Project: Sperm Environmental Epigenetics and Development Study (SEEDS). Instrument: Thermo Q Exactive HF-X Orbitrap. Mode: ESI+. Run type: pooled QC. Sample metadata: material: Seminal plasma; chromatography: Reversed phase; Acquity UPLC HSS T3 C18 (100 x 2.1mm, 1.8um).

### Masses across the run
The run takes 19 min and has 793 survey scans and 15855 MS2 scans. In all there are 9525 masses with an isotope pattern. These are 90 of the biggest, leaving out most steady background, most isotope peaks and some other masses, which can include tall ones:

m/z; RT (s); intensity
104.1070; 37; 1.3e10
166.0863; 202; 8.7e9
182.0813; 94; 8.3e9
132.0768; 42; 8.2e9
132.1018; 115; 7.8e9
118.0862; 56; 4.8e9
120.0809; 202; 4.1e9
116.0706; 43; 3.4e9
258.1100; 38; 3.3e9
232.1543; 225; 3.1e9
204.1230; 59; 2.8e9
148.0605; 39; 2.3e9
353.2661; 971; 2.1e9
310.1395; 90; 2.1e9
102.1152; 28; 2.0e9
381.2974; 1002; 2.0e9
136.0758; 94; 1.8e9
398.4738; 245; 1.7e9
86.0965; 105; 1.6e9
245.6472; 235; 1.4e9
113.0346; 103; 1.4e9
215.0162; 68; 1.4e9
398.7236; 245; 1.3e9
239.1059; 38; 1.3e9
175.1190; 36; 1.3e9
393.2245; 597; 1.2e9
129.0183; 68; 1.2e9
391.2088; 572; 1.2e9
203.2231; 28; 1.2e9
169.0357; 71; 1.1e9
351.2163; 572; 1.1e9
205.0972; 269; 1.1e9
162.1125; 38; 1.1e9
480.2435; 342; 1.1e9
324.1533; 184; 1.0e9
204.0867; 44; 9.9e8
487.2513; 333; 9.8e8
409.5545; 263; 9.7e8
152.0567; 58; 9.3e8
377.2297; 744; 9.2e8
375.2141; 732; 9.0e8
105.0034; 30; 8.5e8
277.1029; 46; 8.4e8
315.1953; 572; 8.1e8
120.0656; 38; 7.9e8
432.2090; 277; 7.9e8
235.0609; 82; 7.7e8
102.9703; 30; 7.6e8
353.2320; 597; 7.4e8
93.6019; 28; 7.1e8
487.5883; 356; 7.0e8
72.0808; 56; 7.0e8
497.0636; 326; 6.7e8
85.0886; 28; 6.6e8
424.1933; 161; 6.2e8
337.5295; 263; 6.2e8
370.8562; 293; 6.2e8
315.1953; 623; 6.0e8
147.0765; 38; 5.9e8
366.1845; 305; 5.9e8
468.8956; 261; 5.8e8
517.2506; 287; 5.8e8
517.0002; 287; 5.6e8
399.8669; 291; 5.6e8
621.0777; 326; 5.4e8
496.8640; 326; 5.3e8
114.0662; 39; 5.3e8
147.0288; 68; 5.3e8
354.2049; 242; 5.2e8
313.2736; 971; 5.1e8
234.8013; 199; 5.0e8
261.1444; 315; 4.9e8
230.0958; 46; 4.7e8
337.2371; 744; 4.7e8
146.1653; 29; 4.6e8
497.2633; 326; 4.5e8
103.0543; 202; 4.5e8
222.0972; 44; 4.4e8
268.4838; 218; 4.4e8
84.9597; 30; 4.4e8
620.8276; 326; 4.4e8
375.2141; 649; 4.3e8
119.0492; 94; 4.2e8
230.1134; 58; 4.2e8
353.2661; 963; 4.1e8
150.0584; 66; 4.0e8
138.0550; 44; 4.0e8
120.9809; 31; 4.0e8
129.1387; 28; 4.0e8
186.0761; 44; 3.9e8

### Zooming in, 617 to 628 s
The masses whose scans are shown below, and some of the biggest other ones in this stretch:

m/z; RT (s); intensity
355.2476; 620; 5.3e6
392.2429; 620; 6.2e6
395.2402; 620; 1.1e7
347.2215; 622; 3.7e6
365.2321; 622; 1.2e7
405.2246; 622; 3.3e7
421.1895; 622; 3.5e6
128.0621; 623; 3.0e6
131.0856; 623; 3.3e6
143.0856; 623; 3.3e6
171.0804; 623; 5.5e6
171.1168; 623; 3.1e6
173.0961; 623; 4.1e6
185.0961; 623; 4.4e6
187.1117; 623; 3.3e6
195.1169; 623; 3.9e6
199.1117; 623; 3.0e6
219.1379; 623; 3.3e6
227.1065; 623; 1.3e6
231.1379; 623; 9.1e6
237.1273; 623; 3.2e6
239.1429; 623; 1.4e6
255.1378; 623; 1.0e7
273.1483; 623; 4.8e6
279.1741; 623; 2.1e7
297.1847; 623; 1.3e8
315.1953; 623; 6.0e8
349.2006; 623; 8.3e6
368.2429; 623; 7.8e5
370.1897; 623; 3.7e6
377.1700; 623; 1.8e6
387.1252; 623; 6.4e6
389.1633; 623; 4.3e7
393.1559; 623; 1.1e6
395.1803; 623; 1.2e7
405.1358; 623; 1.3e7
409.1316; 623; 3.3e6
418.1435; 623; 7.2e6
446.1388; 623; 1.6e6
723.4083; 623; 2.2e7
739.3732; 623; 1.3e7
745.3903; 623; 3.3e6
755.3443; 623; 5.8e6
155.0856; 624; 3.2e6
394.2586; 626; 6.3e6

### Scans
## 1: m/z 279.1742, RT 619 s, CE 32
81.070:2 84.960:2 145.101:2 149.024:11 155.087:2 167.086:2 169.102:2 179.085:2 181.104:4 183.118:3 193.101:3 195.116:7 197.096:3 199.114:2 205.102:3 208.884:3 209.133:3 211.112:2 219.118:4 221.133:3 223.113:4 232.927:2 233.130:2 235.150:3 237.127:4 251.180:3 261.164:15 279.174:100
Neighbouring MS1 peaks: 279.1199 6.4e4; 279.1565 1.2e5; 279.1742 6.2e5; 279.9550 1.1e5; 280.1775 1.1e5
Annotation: Tentatively the lipid FA 20:8 (C20H24O2, [M+H-H2O]+).
Peak assignments: 81.070 C6H9+; 145.101 C11H13+; 155.087 C12H11+; 167.086 C13H11+; 169.102 C13H13+; 179.085 C14H11+; 183.118 C14H15+; 193.101 C15H13+; 197.096 C14H13O+; 205.102 C16H13+; 209.133 C16H17+; 211.112 C15H15O+; 221.133 C17H17+; 237.127 C17H17O+; 251.180 C19H23+; 261.164 C20H21+; 279.174 C20H23O+ precursor

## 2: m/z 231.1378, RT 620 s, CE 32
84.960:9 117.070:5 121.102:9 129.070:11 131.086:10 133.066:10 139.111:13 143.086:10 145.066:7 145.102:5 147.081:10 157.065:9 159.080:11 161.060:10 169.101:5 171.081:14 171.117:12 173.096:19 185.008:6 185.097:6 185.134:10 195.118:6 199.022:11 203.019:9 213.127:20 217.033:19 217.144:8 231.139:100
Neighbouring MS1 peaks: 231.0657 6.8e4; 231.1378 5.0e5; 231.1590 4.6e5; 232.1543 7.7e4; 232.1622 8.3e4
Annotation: Composition C15H19O2+; not identified further.
Peak assignments: 117.070 C9H9+; 121.102 C9H13+; 129.070 C10H9+; 131.086 C10H11+; 133.066 C9H9O+; 139.111 C9H15O+; 143.086 C11H11+; 145.102 C11H13+; 147.081 C10H11O+; 157.065 C11H9O+; 159.080 C11H11O+; 161.060 C10H9O2+; 169.101 C13H13+; 171.081 C12H11O+; 171.117 C13H15+; 173.096 C12H13O+; 185.097 C13H13O+; 195.118 C15H15+; 213.127 C15H17O+; 231.139 C15H19O2+ precursor

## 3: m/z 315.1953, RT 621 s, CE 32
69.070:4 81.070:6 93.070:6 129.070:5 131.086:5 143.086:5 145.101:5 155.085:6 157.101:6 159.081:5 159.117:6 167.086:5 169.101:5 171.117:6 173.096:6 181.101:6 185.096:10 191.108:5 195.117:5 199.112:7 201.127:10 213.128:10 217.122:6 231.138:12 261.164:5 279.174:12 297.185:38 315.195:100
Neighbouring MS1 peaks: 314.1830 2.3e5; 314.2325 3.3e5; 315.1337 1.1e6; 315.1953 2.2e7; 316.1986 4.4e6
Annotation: Composition C20H27O3+; not identified further.
Peak assignments: 69.070 C5H9+; 81.070 C6H9+; 93.070 C7H9+; 129.070 C10H9+; 131.086 C10H11+; 143.086 C11H11+; 145.101 C11H13+; 155.085 C12H11+; 157.101 C12H13+; 159.081 C11H11O+; 159.117 C12H15+; 167.086 C13H11+; 169.101 C13H13+; 171.117 C13H15+; 173.096 C12H13O+; 181.101 C14H13+; 185.096 C13H13O+; 195.117 C15H15+; 199.112 C14H15O+; 201.127 C14H17O+; 213.128 C15H17O+; 217.122 C14H17O2+; 231.138 C15H19O2+; 261.164 C20H21+; 279.174 C20H23O+; 297.185 C20H25O2+; 315.195 C20H27O3+ precursor

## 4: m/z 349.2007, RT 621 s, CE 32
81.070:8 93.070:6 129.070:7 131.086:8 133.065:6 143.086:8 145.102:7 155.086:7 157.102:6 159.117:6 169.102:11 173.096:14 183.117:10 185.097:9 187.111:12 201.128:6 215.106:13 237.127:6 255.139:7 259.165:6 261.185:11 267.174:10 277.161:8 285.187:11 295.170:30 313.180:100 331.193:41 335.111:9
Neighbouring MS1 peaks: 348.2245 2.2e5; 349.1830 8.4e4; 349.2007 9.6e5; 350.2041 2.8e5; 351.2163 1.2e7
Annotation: Composition C20H29O5+; not identified further.
Peak assignments: 81.070 C6H9+; 93.070 C7H9+; 129.070 C10H9+; 131.086 C10H11+; 133.065 C9H9O+; 143.086 C11H11+; 145.102 C11H13+; 155.086 C12H11+; 157.102 C12H13+; 159.117 C12H15+; 169.102 C13H13+; 173.096 C12H13O+; 183.117 C14H15+; 185.097 C13H13O+; 187.111 C13H15O+; 201.128 C14H17O+; 215.106 C14H15O2+; 255.139 C17H19O2+; 261.185 C17H25O2+; 267.174 C19H23O+; 295.170 C20H23O2+; 313.180 C20H25O3+

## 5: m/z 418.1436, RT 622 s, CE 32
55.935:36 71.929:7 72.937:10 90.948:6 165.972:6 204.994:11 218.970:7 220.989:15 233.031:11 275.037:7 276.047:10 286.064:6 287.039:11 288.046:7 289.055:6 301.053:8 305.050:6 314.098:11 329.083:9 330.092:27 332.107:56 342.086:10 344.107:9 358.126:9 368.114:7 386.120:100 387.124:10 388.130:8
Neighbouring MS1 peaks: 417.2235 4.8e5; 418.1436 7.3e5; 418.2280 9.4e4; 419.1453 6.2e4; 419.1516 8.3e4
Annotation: Reads as iron adduct ion (FeC18H33NO4Cl+).

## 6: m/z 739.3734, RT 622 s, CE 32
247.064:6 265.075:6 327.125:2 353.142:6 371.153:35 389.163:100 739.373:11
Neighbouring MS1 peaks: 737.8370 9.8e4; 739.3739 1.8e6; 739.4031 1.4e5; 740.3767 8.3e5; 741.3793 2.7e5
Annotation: No confident match or formula.

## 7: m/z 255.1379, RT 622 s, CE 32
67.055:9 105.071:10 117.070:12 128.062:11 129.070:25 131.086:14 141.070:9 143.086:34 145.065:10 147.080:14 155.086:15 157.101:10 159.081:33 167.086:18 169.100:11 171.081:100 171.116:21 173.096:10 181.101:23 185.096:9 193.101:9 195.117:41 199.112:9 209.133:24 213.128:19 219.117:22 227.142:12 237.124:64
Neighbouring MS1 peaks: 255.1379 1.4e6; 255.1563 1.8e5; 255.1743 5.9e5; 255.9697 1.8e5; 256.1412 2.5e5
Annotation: Precursor loses 2 H2O to 219.117, C2H2O to 213.128, CH2O2 to 209.133, C2H4O2 to 195.117. Low-mass fragments fit 171.116 C13H15+, 157.101 C12H13+, 155.086 C12H11+, 143.086 C11H11+, 141.070 C11H9+, 131.086 C10H11+, 129.070 C10H9+, 117.070 C9H9+, 105.071 C8H9+, 67.055 C5H7+.

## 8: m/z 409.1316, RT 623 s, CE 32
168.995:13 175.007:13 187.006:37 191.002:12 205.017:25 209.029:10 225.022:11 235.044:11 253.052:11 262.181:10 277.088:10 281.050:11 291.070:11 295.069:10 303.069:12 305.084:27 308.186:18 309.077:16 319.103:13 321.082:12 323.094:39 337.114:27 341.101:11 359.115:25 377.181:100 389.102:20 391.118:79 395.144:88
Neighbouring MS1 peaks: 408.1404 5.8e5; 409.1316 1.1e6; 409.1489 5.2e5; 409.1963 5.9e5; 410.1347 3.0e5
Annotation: Reads as calcium adduct ion (CaC14H29N2O7S+). The spectrum may be mixed.

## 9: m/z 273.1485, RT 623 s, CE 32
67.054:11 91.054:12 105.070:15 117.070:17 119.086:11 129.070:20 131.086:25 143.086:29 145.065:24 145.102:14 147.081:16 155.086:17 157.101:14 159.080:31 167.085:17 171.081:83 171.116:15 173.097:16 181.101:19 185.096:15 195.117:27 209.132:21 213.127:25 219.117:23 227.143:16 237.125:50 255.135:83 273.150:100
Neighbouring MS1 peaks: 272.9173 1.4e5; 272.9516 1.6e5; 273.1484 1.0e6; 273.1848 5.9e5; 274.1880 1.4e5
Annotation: Composition C17H21O3+; not identified further.
Peak assignments: 67.054 C5H7+; 91.054 C7H7+; 105.070 C8H9+; 117.070 C9H9+; 119.086 C9H11+; 129.070 C10H9+; 131.086 C10H11+; 143.086 C11H11+; 145.065 C10H9O+; 145.102 C11H13+; 147.081 C10H11O+; 155.086 C12H11+; 157.101 C12H13+; 159.080 C11H11O+; 167.085 C13H11+; 171.081 C12H11O+; 171.116 C13H15+; 173.097 C12H13O+; 181.101 C14H13+; 185.096 C13H13O+; 195.117 C15H15+; 209.132 C16H17+; 213.127 C15H17O+; 219.117 C17H15+; 227.143 C16H19O+; 273.150 C17H21O3+ precursor

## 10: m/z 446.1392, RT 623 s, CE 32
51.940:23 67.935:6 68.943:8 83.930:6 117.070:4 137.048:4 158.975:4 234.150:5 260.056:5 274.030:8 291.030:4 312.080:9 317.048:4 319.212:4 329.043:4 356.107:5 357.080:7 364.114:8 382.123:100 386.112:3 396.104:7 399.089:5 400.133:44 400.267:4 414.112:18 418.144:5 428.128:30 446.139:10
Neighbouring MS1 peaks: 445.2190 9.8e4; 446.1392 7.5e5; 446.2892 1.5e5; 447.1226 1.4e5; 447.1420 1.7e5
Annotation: Formula candidates: C21H24N3O6S+ 0.14. Precursor loses CH2O2 to 400.133, CH2O2 + H2O to 382.123.

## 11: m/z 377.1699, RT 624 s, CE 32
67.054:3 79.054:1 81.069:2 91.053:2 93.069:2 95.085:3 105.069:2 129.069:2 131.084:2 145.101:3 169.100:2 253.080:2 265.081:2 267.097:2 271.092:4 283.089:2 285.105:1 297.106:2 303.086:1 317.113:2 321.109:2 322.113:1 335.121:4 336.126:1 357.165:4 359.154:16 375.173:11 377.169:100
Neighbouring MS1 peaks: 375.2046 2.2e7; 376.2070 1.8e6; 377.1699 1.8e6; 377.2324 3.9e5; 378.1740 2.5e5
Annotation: Precursor loses HF to 357.165. Low-mass fragments fit 145.101 C11H13+, 95.085 C7H11+, 67.054 C5H7+.

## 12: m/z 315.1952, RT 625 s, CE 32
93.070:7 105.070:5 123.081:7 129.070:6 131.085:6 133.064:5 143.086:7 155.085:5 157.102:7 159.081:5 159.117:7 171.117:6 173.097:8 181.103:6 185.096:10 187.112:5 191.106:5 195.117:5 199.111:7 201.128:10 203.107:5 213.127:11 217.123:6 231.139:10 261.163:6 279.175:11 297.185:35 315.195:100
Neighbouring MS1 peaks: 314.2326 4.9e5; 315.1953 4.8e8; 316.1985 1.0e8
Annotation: Composition C20H27O3+; not identified further.
Peak assignments: 93.070 C7H9+; 105.070 C8H9+; 123.081 C8H11O+; 129.070 C10H9+; 131.085 C10H11+; 133.064 C9H9O+; 143.086 C11H11+; 155.085 C12H11+; 157.102 C12H13+; 159.081 C11H11O+; 159.117 C12H15+; 171.117 C13H15+; 173.097 C12H13O+; 185.096 C13H13O+; 187.112 C13H15O+; 191.106 C12H15O2+; 195.117 C15H15+; 199.111 C14H15O+; 201.128 C14H17O+; 203.107 C13H15O2+; 213.127 C15H17O+; 217.123 C14H17O2+; 231.139 C15H19O2+; 279.175 C20H23O+; 297.185 C20H25O2+; 315.195 C20H27O3+ precursor

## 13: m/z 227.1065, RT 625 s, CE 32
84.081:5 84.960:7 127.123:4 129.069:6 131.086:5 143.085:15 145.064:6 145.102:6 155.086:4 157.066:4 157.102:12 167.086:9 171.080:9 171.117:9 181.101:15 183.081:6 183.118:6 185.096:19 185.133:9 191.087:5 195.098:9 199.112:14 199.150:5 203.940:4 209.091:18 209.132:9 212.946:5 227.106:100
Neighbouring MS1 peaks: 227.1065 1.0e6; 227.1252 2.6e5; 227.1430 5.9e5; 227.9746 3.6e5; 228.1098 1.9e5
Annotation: Precursor loses CO to 199.112, C2H2O to 185.096, CH2O2 to 181.101, C2H4O2 to 167.086. Low-mass fragments fit 171.117 C13H15+, 157.102 C12H13+, 155.086 C12H11+, 145.102 C11H13+, 143.085 C11H11+, 131.086 C10H11+, 84.081 C5H10N+. Possible markers: 84.081 (lysine or pipecolate immonium). The spectrum may be mixed.

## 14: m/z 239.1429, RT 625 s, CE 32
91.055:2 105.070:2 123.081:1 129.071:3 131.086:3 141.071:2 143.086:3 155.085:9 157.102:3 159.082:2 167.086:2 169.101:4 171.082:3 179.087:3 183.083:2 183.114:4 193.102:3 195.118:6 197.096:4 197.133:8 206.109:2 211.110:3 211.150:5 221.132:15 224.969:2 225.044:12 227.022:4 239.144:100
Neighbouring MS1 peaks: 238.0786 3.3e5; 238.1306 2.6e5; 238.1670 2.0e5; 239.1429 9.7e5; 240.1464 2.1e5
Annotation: Composition C17H19O+; not identified further.
Peak assignments: 91.055 C7H7+; 105.070 C8H9+; 123.081 C8H11O+; 131.086 C10H11+; 141.071 C11H9+; 143.086 C11H11+; 155.085 C12H11+; 157.102 C12H13+; 167.086 C13H11+; 169.101 C13H13+; 171.082 C12H11O+; 193.102 C15H13+; 195.118 C15H15+; 197.096 C14H13O+; 197.133 C15H17+; 206.109 C16H14+•; 221.132 C17H17+; 239.144 C17H19O+ precursor

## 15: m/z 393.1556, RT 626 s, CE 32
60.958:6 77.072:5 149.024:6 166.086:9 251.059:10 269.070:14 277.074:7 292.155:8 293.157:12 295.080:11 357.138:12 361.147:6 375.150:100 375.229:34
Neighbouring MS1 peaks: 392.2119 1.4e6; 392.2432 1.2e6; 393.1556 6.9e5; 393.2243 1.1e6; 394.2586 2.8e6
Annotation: Tentative composition C20H25O8+. This spectrum alone may not be enough to confirm it. The spectrum may be mixed.

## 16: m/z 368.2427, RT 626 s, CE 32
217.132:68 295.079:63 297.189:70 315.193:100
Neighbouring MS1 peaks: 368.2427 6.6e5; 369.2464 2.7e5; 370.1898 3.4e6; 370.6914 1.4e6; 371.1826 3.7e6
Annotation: Composition C20H34NO5+; not identified further.

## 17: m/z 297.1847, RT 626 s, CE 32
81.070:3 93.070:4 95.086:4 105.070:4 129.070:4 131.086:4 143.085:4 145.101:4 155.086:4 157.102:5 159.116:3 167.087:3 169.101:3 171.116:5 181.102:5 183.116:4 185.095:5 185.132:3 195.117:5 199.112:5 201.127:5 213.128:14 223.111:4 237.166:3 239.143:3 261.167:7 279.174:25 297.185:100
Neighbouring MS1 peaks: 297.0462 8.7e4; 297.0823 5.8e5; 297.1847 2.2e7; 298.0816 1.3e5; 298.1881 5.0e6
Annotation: Comes out with scan 1, and together they fit one molecule, C20H24O2, as [M+H-H2O]+ there and [M+H]+ here. The ion is then C20H25O2+.
Peak assignments: 81.070 C6H9+; 93.070 C7H9+; 95.086 C7H11+; 105.070 C8H9+; 129.070 C10H9+; 131.086 C10H11+; 143.085 C11H11+; 145.101 C11H13+; 155.086 C12H11+; 157.102 C12H13+; 159.116 C12H15+; 169.101 C13H13+; 171.116 C13H15+; 181.102 C14H13+; 183.116 C14H15+; 185.132 C14H17+; 195.117 C15H15+; 199.112 C14H15O+; 201.127 C14H17O+; 213.128 C15H17O+; 223.111 C16H15O+; 239.143 C17H19O+; 279.174 C20H23O+; 297.185 C20H25O2+ precursor

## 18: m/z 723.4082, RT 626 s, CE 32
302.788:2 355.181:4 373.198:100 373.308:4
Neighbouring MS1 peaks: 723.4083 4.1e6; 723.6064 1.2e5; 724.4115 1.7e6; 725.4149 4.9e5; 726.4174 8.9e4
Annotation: Comes out with scan 16, and together they fit one molecule, C20H30O5, as [M+NH4]+ there and [2M+Na]+ here. So this ion is probably C40H60NaO10+.
Peak assignments: 373.198 C20H30NaO5+

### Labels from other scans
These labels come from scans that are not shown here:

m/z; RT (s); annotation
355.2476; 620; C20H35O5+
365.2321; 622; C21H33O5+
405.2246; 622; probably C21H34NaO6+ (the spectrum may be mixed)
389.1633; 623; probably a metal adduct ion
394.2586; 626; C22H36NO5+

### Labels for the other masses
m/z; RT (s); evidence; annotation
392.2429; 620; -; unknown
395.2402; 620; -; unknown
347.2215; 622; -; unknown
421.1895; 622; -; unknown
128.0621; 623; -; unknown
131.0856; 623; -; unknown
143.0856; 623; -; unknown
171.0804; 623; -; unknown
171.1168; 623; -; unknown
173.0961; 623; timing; probably an in-source fragment of the molecule that gives 349.2006 (C20H29O5+)
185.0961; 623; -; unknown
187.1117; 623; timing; probably an in-source fragment of the molecule that gives 349.2006 (C20H29O5+)
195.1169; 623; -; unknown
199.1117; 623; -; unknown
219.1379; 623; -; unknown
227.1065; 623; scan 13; unknown
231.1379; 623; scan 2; C15H19O2+
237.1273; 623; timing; probably [M+H-2H2O]+ of the molecule that gives 273.1483 (C17H20O3)
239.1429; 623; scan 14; C17H19O+
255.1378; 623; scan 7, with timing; probably [M+H-H2O]+ of the molecule that gives 273.1483 (C17H20O3)
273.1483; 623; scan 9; C17H21O3+, which with 255.1378 and 237.1273 fits [M+H]+ of C17H20O3
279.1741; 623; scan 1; tentatively FA 20:8, C20H24O2 [M+H-H2O]+
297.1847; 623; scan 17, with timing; probably [M+H]+ of the molecule that gives 279.1741 (tentatively FA 20:8)
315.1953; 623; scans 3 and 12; C20H27O3+
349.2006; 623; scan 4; C20H29O5+
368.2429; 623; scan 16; probably C20H34NO5+, which with 395.1803 and 723.4083 fits [M+NH4]+ of C20H30O5
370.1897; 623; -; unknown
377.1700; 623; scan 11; unknown
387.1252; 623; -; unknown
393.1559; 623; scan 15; tentatively C20H25O8+ (the spectrum may be mixed)
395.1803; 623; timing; probably [M+2Na-H]+ of the molecule that gives 368.2429 (C20H30O5)
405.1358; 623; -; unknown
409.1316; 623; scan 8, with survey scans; probably an isotope peak of 407.1360
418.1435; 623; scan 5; probably an iron adduct ion
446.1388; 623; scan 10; unknown
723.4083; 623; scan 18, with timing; probably [2M+Na]+ of the molecule that gives 368.2429 (C20H30O5)
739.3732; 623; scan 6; unknown
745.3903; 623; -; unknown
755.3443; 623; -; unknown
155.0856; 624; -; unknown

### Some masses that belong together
- At 623 s, 2 masses probably come from one molecule, tentatively FA 20:8 (C20H24O2): 279.1741 [M+H-H2O]+ and 297.1847 [M+H]+.
- At 623 s, 3 masses probably come from one molecule, C17H20O3: 273.1483 [M+H]+, 255.1378 [M+H-H2O]+ and 237.1273 [M+H-2H2O]+.
- At 623 s, 3 masses probably come from one molecule, C20H30O5: 368.2429 [M+NH4]+, 395.1803 [M+2Na-H]+ and 723.4083 [2M+Na]+.